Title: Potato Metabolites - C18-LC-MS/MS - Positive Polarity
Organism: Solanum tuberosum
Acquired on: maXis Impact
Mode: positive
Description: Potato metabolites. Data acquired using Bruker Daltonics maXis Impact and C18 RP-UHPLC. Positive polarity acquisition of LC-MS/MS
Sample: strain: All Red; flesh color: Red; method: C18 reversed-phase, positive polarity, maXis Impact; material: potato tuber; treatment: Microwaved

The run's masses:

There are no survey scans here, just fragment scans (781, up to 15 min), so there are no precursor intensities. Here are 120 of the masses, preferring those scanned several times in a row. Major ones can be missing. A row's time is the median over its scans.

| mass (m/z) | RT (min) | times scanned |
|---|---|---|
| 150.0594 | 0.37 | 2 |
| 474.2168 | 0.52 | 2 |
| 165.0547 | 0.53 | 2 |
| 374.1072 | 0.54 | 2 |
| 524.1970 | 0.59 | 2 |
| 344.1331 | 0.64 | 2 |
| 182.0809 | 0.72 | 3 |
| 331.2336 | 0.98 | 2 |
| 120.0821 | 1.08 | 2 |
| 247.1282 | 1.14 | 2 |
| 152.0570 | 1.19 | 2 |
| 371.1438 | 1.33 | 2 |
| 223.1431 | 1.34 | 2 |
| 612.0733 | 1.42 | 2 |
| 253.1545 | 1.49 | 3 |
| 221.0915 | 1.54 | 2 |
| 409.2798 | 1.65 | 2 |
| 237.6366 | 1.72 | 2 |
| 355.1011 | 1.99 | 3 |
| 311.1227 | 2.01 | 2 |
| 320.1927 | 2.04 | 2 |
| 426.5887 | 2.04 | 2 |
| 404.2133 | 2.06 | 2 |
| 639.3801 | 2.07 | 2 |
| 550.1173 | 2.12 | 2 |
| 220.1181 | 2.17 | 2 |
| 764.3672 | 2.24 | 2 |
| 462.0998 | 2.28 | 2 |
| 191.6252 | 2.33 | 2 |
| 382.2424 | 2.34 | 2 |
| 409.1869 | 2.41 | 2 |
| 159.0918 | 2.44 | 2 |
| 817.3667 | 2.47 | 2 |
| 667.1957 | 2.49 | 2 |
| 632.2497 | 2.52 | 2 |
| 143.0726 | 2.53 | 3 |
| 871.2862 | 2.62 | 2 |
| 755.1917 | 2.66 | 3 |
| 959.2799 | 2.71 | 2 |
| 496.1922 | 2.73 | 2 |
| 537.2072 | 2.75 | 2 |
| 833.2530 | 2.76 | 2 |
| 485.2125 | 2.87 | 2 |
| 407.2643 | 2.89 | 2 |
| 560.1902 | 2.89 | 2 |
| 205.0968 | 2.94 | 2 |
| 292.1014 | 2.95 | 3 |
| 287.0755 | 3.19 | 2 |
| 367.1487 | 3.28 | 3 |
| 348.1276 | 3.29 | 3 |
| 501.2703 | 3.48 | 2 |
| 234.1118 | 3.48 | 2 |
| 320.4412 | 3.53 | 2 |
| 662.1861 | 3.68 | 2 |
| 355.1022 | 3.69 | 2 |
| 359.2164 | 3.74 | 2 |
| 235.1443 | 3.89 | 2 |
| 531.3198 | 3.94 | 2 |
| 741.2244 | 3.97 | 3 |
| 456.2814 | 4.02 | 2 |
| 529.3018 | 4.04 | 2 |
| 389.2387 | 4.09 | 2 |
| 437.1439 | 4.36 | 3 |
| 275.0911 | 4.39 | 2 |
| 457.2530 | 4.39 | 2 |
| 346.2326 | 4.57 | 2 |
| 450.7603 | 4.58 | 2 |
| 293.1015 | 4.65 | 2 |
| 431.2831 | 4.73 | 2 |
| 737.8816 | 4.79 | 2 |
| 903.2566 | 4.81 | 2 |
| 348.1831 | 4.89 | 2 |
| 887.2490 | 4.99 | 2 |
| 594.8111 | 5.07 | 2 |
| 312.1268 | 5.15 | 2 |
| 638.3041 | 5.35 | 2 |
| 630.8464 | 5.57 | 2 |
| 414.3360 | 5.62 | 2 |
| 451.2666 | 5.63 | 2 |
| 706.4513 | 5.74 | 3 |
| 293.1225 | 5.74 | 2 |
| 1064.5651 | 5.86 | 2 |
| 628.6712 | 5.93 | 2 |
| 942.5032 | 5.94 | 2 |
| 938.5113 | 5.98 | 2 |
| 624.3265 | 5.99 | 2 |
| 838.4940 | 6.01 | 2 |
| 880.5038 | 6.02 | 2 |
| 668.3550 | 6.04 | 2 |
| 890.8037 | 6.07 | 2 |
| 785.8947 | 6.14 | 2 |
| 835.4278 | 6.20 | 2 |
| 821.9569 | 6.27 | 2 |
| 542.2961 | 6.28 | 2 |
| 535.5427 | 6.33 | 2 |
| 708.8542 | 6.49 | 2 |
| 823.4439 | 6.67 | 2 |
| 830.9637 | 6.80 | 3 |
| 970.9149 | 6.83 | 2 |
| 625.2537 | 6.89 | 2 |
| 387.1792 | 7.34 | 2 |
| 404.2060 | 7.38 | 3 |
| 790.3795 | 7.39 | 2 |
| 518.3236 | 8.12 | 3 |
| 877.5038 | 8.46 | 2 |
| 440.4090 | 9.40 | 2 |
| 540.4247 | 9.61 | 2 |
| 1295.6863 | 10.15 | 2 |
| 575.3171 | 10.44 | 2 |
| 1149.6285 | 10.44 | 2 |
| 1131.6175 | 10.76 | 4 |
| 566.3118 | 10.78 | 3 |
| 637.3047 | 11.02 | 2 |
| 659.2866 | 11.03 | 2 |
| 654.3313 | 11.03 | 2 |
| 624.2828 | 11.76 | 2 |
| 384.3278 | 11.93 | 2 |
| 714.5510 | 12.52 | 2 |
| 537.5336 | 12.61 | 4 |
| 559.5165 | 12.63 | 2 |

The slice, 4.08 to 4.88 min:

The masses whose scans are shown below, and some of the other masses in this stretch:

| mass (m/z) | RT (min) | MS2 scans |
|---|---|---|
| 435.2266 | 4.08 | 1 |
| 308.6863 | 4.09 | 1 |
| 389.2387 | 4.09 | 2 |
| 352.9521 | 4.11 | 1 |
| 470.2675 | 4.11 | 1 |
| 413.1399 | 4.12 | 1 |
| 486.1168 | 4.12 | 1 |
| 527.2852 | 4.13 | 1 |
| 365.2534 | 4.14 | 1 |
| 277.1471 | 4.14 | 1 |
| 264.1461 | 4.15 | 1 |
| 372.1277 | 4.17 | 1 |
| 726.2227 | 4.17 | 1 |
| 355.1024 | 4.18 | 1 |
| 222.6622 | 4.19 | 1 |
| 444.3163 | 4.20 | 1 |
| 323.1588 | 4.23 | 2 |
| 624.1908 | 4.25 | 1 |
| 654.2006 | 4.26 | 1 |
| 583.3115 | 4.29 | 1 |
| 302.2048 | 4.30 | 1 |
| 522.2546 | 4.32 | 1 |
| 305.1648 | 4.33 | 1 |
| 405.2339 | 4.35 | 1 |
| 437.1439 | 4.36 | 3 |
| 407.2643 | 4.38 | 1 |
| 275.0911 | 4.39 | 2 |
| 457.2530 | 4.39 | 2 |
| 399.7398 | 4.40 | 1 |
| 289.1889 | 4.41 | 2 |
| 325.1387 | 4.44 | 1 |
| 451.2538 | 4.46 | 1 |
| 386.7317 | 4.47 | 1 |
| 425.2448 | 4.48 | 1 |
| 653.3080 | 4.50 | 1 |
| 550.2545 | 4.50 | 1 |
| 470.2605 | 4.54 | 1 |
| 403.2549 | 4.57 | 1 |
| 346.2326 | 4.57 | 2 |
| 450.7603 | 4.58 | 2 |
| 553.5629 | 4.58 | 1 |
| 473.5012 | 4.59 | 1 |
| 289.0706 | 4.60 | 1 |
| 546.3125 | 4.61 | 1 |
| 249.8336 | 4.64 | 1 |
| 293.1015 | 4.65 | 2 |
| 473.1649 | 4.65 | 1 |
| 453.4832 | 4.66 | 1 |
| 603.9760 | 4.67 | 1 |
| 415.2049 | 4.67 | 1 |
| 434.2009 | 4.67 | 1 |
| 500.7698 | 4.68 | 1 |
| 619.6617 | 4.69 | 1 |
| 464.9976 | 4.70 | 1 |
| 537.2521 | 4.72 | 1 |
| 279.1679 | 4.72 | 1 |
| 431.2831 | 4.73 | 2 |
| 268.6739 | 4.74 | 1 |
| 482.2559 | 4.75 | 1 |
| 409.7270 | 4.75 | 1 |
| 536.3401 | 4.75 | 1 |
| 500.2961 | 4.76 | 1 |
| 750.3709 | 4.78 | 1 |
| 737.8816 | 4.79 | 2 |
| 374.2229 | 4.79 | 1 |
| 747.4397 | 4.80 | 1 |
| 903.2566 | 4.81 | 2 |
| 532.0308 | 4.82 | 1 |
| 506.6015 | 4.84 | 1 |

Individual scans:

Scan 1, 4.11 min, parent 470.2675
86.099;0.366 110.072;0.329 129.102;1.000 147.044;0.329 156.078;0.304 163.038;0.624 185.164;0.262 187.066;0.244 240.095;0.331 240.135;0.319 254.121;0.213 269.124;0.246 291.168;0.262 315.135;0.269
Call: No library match. No confident formula.

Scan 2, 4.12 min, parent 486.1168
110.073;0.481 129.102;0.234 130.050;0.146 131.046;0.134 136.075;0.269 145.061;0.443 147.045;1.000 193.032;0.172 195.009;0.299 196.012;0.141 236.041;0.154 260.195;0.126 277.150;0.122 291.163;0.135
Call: Ion C19H24N3O10S+, likely [M+H]+ of C19H23N3O10S; structure open. This scan alone may not settle the call.
Peak formulas, by exact mass:
  m/z 277.150 C16H23NOS+•
  m/z 236.041 C7H10NO8+
  m/z 193.032 C10H9O2S+
  m/z 147.045 C9H7O2+
  m/z 145.061 C5H9N2O3+
  m/z 136.075 C8H10NO+
  m/z 131.046 C4H7N2O3+
  m/z 130.050 C5H8NO3+

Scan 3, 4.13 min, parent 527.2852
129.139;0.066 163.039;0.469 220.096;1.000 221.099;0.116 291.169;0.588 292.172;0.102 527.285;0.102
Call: Tentatively O=C(C=Cc1ccc(O)c(O)c1)NCCCNCCCCNCCCNC(=O)C=Cc1ccc(O)c(O)c1 (C28H38N4O6, [M+H]+).
Structure candidates for C28H38N4O6 [M+H]+, most likely first:
  O=C(C=Cc1ccc(O)c(O)c1)NCCCNCCCCNCCCNC(=O)C=Cc1ccc(O)c(O)c1: 0.64
  NCCCNCCCCN(CCCNC(=O)C=Cc1ccc(O)c(O)c1)C(=O)C=Cc1ccc(O)c(O)c1: 0.04
  NCCCN(CCCCN(CCCN)C(=O)C=Cc1ccc(O)c(O)c1)C(=O)C=Cc1ccc(O)c(O)c1: 0.04
  something else: 0.28
Peak formulas, by exact mass:
  m/z 527.285 precursor
  m/z 291.169 C16H23N2O3+
  m/z 220.096 C12H14NO3+
  m/z 163.039 C9H7O3+
  m/z 129.139 C7H17N2+

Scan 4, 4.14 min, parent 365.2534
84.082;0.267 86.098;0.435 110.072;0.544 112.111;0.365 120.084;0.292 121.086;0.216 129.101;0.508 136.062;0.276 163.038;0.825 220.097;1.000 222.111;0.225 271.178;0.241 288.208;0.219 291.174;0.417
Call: Ion C19H33N4O3+, likely [M+H]+ of C19H32N4O3; structure open.

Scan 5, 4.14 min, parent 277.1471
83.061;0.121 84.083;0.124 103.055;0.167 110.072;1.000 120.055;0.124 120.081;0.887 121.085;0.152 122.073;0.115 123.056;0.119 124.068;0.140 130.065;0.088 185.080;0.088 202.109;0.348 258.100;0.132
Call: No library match. No confident formula. Low-mass fragments fit 130.065 C9H8N+, 103.055 C8H7+, 83.061 C4H7N2+.

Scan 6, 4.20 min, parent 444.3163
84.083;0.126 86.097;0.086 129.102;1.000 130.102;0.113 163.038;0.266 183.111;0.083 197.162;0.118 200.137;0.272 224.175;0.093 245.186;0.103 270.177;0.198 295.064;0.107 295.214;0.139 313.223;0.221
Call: Ion C21H42N5O5+, likely [M+H]+ of C21H41N5O5; structure open.
Peak formulas, by exact mass:
  m/z 313.223 C15H29N4O3+ (C6H13NO2 lost)
  m/z 270.177 C8H24N5O5+ (C13H18 lost)
  m/z 245.186 C12H25N2O3+ (C9H17N3O2 lost)
  m/z 224.175 C12H22N3O+
  m/z 163.038 C7H5N3O2+•
  m/z 86.097 C5H12N+

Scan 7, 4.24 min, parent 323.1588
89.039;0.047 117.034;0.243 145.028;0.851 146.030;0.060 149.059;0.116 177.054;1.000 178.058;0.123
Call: Ion C16H23N2O5+, likely [M+H]+ of C16H22N2O5; structure open.
Structure candidates for C16H22N2O5 [M+H]+, most likely first:
  Feruloyl lysine, COc1cc(C=CC(=O)NCCCCC(N)C(=O)O)ccc1O (in silico): 0.12
  COc1cc(C=CC(=O)NC(CCCCN)C(=O)O)ccc1O (in silico): 0.03
  something else: 0.85
Peak formulas, by exact mass:
  m/z 177.054 C10H9O3+ (C6H14N2O2 lost)
  m/z 149.059 C9H9O2+ (C7H14N2O3 lost)
  m/z 145.028 C9H5O2+ (C7H18N2O3 lost)
  m/z 117.034 C8H5O+
  m/z 89.039 C7H5+

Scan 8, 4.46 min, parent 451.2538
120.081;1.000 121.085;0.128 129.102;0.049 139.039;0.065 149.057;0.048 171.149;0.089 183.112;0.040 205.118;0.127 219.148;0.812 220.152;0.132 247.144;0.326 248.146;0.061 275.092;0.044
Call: Ion C22H35N4O6+, likely [M+H]+ of C22H34N4O6; structure open.
Structure candidates for C22H34N4O6 [M+H]+, most likely first:
  CC(C)C(NC(=O)C(N)Cc1ccccc1)C(=O)NC(C(=O)NC(CO)C(=O)O)C(C)C (in silico): 0.14
  something else: 0.86
Peak formulas, by exact mass:
  m/z 275.092 C15H15O5+ (C7H20N4O lost)
  m/z 247.144 C14H19N2O2+
  m/z 219.148 C13H19N2O+
  m/z 205.118 C8H17N2O4+
  m/z 183.112 C9H15N2O2+
  m/z 171.149 C9H19N2O+
  m/z 149.057 C4H9N2O4+
  m/z 139.039 C7H7O3+

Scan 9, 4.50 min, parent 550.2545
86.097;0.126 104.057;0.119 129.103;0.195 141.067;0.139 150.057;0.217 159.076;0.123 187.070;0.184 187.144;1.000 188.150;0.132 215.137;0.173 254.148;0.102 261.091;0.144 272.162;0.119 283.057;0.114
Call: Ion C22H40N5O9S+, likely [M+H]+ of C22H39N5O9S; structure open.
Peak formulas, by exact mass:
  m/z 187.144 C9H19N2O2+
  m/z 187.070 C5H9N5O3+•
  m/z 159.076 C6H11N2O3+
  m/z 150.057 C5H12NO2S+
  m/z 86.097 C5H12N+

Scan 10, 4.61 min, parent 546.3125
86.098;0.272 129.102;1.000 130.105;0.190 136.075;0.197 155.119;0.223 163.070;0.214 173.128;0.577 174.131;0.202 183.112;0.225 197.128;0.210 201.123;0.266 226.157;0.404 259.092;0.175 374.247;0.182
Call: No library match. No confident formula. Low-mass fragments fit 155.119 C8H15N2O+.

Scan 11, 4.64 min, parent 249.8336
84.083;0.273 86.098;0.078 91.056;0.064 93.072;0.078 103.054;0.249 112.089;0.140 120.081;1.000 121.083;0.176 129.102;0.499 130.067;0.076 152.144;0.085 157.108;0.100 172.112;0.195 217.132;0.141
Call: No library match. No confident formula.

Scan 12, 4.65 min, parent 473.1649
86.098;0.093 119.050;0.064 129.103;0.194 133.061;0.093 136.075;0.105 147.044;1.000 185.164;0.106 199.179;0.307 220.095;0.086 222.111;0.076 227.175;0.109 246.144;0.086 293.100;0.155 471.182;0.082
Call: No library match. No confident formula. Mass differences fit C6H12O6 to 293.100.

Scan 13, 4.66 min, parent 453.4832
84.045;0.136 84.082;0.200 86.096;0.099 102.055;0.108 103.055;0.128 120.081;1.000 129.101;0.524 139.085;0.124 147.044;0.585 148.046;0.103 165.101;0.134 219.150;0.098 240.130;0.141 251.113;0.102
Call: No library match. No confident formula. Low-mass fragments fit 103.055 C8H7+, 102.055 C4H8NO2+, 86.096 C5H12N+, 84.045 C4H6NO+.

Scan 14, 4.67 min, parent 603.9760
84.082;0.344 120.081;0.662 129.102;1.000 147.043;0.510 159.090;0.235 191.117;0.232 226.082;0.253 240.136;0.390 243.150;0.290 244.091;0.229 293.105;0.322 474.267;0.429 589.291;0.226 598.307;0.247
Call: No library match. No confident formula.

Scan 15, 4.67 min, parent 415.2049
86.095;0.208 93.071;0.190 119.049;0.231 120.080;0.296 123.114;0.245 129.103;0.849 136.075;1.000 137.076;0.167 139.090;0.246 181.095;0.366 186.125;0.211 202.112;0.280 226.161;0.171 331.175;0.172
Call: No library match. No confident formula.

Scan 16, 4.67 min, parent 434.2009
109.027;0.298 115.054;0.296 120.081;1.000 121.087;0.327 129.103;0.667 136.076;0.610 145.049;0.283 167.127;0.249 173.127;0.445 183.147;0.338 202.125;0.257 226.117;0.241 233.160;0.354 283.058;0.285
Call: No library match. No confident formula. Low-mass fragments fit 136.076 C8H10NO+, 115.054 C9H7+.

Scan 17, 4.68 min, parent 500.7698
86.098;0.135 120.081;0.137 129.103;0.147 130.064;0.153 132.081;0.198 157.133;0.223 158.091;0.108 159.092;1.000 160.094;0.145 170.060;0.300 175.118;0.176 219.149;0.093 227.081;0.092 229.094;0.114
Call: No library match. No confident formula. Low-mass fragments fit 132.081 C9H10N+.

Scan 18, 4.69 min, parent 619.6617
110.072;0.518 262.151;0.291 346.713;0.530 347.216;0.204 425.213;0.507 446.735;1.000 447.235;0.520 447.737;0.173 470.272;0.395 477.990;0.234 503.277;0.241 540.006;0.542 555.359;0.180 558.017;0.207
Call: Reads as inorganic or metal-containing ion. This scan alone may not settle the call.

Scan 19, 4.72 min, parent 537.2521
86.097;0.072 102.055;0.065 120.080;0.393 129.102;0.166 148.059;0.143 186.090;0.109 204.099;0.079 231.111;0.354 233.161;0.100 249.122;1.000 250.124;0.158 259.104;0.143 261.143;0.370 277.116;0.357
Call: Ion C25H37N4O9+, likely [M+H]+ of C25H36N4O9; structure open.
Peak formulas, by exact mass:
  m/z 261.143 C11H21N2O5+
  m/z 249.122 C13H17N2O3+
  m/z 233.161 C9H21N4O3+
  m/z 102.055 C4H8NO2+
  m/z 86.097 C5H12N+

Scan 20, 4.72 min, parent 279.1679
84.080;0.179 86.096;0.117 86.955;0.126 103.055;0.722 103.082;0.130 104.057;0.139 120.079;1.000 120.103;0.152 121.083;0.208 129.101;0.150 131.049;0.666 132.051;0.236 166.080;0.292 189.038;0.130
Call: The ion is C15H23N2O3+. This scan alone may not settle the call.

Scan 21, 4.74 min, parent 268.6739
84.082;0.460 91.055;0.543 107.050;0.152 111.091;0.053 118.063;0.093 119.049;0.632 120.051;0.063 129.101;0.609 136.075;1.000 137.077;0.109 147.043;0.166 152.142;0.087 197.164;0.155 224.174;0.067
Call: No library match. No confident formula.

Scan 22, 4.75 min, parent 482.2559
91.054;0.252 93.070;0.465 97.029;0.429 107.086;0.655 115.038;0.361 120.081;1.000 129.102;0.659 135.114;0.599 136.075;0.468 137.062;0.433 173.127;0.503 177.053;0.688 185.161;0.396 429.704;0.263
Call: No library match. No confident formula. Low-mass fragments fit 107.086 C8H11+, 97.029 C5H5O2+, 93.070 C7H9+, 91.054 C7H7+.

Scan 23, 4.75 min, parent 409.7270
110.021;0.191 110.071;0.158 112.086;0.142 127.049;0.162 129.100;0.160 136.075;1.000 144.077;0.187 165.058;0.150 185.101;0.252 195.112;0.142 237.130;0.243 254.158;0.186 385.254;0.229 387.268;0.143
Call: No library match. No confident formula. Low-mass fragments fit 110.071 C5H8N3+.

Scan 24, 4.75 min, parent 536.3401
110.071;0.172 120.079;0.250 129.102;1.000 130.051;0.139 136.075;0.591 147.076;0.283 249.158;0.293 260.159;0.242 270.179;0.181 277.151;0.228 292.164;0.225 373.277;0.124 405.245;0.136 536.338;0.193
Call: Ion C27H46N5O6+, likely [M+H]+ of C27H45N5O6; structure open. Likely class: Polypeptides.
Peak formulas, by exact mass:
  m/z 292.164 C15H22N3O3+
  m/z 277.151 C10H21N4O5+
  m/z 270.179 C8H24N5O5+
  m/z 260.159 C11H22N3O4+
  m/z 147.076 C5H11N2O3+
  m/z 136.075 C8H10NO+
  m/z 130.051 C5H8NO3+
  m/z 110.071 C5H8N3+

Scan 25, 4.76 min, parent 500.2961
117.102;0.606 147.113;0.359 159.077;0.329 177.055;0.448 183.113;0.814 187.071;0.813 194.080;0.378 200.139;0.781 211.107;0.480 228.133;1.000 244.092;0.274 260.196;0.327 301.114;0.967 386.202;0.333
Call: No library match. No confident formula. Low-mass fragments fit 117.102 C5H13N2O+.

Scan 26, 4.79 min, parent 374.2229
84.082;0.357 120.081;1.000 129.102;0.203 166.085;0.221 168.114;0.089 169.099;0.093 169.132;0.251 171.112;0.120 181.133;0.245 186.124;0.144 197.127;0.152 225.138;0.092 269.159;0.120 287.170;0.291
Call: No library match. No confident formula.

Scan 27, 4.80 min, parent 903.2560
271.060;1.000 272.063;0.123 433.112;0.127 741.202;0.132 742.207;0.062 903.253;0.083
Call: Ion C42H47O22+, likely [M]+ of C42H47O22; structure open. Likely class: Flavonoids.
Structure candidates, most likely first:
  O=C(C=Cc1ccc(O)cc1)OCC1OC(Oc2cc3c(OC4OC(CO)C(O)C(O)C4O)cc(=O)cc-3oc2-c2ccc(O)cc2)C(OC2OC(CO)C(O)C(O)C2O)C(O)C1O as [M+H]+: 0.05
  O=C(C=Cc1ccc(O)cc1)OCC1OC(OC2C(Oc3cc4c(OC5OC(CO)C(O)C(O)C5O)cc(O)cc4[o+]c3-c3ccc(O)cc3)OC(CO)C(O)C2O)C(O)C(O)C1O as [M]+: 0.05
  something else: 0.90
Peak formulas, by exact mass:
  m/z 903.253 precursor
  m/z 741.202 C36H37O17+ (C6H10O5 lost)
  m/z 433.112 C21H21O10+
  m/z 271.060 C15H11O5+

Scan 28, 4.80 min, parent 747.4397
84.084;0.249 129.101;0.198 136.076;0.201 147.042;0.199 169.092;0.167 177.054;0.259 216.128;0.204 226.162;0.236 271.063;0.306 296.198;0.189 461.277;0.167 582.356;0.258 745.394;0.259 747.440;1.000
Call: Ion C36H59N8O9+, likely [M+H]+ of C36H58N8O9; structure open. This scan alone may not settle the call.
Peak formulas, by exact mass:
  m/z 747.440 precursor
  m/z 296.198 C15H26N3O3+
  m/z 177.054 C10H9O3+
  m/z 136.076 C8H10NO+

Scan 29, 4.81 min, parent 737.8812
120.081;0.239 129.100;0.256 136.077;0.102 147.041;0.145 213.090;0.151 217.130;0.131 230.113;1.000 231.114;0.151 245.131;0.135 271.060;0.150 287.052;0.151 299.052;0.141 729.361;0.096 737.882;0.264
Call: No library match. No confident formula. Low-mass fragments fit 136.077 C8H10NO+.

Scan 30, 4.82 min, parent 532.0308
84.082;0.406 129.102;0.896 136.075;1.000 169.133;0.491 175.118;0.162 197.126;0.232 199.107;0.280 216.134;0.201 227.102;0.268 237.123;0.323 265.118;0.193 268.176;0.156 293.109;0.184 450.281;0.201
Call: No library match. No confident formula.

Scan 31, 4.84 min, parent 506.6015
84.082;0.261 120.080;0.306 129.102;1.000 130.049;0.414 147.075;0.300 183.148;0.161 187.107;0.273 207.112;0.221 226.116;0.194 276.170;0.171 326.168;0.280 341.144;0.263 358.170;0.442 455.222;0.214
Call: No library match. No confident formula. Low-mass fragments fit 130.049 C5H8NO3+.

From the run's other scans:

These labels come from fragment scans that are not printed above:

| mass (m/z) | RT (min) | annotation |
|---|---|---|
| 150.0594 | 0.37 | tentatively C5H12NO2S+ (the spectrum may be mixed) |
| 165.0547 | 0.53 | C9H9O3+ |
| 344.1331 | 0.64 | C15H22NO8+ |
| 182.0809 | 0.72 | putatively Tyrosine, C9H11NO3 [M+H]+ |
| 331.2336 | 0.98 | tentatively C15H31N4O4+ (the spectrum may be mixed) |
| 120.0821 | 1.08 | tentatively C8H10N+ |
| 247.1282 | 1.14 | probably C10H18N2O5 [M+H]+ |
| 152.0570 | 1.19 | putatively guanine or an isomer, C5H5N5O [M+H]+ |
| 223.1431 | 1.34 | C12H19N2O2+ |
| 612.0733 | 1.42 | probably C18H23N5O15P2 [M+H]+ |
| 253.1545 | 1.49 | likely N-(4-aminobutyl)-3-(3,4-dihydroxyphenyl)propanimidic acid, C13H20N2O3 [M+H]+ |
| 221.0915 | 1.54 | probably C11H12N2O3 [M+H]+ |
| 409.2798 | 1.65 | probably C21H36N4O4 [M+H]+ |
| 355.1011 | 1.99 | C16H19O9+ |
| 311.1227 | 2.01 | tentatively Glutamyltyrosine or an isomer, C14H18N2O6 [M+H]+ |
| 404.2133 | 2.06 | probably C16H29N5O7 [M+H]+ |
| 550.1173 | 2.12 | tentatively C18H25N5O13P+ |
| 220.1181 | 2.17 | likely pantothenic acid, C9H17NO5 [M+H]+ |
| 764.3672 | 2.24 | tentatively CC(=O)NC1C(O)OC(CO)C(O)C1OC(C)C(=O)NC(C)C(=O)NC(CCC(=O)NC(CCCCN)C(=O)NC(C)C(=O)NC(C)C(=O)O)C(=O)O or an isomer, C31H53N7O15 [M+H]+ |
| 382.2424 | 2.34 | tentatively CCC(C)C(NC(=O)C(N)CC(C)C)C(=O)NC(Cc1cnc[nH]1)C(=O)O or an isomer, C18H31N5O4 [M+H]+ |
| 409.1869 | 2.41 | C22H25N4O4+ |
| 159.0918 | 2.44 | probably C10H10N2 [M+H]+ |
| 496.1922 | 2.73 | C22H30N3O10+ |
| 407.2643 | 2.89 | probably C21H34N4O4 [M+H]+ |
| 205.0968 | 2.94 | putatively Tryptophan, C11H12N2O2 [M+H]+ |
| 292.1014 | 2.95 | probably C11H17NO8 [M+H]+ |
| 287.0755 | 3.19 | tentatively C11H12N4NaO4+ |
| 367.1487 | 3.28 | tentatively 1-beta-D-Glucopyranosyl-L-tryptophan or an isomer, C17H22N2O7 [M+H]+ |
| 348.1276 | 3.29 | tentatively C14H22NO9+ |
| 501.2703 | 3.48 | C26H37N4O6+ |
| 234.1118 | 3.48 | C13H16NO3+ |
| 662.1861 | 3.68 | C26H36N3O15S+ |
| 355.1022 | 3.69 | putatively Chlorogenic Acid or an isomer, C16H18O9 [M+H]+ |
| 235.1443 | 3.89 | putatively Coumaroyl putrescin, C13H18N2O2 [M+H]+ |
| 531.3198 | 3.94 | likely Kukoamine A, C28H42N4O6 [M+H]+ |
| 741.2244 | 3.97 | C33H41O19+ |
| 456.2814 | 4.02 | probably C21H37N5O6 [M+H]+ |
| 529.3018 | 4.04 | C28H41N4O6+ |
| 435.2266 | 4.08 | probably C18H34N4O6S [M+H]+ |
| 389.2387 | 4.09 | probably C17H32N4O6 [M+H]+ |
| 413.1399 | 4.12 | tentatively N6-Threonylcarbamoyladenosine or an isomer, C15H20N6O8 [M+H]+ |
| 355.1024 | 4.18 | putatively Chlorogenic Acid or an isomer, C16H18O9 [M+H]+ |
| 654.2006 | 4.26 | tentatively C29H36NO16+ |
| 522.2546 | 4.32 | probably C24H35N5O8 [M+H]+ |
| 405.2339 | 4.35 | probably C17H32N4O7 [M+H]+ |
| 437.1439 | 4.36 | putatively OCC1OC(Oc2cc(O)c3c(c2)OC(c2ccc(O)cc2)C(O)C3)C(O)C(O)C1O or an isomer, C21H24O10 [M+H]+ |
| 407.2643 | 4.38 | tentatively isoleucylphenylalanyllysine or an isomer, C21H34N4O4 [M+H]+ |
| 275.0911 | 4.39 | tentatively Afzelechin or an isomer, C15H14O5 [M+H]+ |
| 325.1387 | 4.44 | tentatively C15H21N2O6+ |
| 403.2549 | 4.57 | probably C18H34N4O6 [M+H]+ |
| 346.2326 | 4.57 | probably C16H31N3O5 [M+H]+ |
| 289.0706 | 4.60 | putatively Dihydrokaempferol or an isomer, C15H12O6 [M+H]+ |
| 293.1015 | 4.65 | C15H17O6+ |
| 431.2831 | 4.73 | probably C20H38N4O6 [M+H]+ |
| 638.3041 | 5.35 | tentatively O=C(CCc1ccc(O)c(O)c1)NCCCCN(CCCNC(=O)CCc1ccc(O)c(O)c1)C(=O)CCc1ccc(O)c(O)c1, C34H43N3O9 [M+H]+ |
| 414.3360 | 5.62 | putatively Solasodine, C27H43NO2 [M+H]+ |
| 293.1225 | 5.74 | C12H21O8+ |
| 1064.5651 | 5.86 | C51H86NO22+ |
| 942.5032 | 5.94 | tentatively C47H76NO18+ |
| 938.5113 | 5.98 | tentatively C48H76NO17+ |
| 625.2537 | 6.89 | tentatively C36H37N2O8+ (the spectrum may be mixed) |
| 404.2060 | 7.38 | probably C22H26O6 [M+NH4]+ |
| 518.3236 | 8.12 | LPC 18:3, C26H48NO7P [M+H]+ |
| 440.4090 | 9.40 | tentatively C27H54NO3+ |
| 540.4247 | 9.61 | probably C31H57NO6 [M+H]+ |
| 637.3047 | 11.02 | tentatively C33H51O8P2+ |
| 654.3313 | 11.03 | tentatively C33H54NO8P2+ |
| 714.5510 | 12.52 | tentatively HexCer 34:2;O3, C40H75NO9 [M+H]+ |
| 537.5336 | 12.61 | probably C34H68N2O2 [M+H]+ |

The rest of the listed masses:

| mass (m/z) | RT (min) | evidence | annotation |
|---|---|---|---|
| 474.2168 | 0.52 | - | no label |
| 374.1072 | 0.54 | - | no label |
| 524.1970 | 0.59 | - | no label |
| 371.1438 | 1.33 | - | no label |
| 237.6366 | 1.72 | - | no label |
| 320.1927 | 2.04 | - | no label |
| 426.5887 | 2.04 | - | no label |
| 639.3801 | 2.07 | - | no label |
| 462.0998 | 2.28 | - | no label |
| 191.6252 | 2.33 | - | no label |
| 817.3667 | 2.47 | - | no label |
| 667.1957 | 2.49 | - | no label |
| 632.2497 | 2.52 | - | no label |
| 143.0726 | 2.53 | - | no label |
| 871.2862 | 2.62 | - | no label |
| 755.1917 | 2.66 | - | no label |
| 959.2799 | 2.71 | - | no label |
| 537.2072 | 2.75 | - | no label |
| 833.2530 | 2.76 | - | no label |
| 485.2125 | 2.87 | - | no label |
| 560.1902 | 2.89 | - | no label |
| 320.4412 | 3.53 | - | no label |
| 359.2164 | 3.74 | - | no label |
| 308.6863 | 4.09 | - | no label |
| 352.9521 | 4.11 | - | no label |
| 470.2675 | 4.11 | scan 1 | no label |
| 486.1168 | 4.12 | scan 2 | probably C19H23N3O10S [M+H]+ |
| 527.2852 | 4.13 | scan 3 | tentatively O=C(C=Cc1ccc(O)c(O)c1)NCCCNCCCCNCCCNC(=O)C=Cc1ccc(O)c(O)c1, C28H38N4O6 [M+H]+ |
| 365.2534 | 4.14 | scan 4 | probably C19H32N4O3 [M+H]+ |
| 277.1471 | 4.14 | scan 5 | no label |
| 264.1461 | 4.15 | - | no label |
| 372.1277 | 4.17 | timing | probably [M+NH4]+ of the molecule that gives 355.1024 (putatively Chlorogenic Acid or an isomer) |
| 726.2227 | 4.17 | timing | probably [2M+NH4]+ of the molecule that gives 355.1024 (putatively Chlorogenic Acid or an isomer) |
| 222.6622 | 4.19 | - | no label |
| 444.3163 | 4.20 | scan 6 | probably C21H41N5O5 [M+H]+ |
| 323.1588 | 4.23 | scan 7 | probably C16H22N2O5 [M+H]+ |
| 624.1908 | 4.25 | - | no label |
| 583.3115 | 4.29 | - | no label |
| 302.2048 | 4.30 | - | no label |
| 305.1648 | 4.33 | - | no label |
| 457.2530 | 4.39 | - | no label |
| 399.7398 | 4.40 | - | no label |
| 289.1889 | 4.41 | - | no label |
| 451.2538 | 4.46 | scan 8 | probably C22H34N4O6 [M+H]+ |
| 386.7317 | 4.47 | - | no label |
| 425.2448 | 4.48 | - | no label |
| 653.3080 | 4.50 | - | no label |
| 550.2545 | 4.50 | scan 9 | probably C22H39N5O9S [M+H]+ |
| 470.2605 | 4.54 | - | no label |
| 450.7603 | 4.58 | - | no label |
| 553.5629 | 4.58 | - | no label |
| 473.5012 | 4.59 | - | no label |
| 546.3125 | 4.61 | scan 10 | no label |
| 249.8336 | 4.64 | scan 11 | no label |
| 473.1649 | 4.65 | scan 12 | no label |
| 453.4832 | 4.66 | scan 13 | no label |
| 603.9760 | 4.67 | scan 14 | no label |
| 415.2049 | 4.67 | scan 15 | no label |
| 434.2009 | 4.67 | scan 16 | no label |
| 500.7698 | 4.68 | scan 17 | no label |
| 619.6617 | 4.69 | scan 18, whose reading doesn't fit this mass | no label |
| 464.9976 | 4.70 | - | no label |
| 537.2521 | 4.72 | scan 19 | probably C25H36N4O9 [M+H]+ |
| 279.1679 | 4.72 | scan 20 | probably C15H23N2O3+ |
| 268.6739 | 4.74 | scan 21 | no label |
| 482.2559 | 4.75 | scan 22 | no label |
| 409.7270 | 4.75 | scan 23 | no label |
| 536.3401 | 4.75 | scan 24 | probably C27H45N5O6 [M+H]+ |
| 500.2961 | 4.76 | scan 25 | no label |
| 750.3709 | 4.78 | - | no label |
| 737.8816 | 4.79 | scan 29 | no label |
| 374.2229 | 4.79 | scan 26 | no label |
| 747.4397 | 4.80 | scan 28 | probably C36H58N8O9 [M+H]+ |
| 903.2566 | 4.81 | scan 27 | probably C42H47O22 [M]+ |
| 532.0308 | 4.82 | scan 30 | no label |
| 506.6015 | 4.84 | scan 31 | no label |
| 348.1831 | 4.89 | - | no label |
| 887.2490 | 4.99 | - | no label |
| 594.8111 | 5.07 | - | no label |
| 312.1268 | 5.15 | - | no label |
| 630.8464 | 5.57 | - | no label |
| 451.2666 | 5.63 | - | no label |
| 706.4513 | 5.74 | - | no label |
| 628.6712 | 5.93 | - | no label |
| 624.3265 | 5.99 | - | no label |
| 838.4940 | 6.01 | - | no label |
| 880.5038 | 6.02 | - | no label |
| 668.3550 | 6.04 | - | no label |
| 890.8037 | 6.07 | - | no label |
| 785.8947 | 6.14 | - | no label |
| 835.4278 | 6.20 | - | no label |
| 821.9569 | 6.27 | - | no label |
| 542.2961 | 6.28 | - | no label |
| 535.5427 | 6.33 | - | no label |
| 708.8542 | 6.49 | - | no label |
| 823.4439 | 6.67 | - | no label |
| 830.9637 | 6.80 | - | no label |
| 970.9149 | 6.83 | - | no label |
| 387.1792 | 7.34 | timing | probably [M+H]+ of the molecule that gives 404.2060 (C22H26O6) |
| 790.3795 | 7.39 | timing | probably [2M+NH4]+ of the molecule that gives 404.2060 (C22H26O6) |
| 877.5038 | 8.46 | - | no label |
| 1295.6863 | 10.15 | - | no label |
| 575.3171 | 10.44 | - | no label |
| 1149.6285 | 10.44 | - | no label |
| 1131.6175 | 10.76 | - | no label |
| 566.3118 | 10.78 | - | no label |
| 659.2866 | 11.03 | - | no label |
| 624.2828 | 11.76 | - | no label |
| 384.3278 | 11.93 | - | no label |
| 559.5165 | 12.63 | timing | probably [M+Na]+ of the molecule that gives 537.5336 (C34H68N2O2) |

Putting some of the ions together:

- At 4.18 min, 3 masses probably come from one molecule, putatively Chlorogenic Acid or an isomer (C16H18O9): 355.1024 [M+H]+, 372.1277 [M+NH4]+ and 726.2227 [2M+NH4]+.
- At 7.38 min, 3 masses probably come from one molecule, C22H26O6: 404.2060 [M+NH4]+, 387.1792 [M+H]+ and 790.3795 [2M+NH4]+.
- At 12.61 min, 2 masses probably come from one molecule, C34H68N2O2: 537.5336 [M+H]+ and 559.5165 [M+Na]+.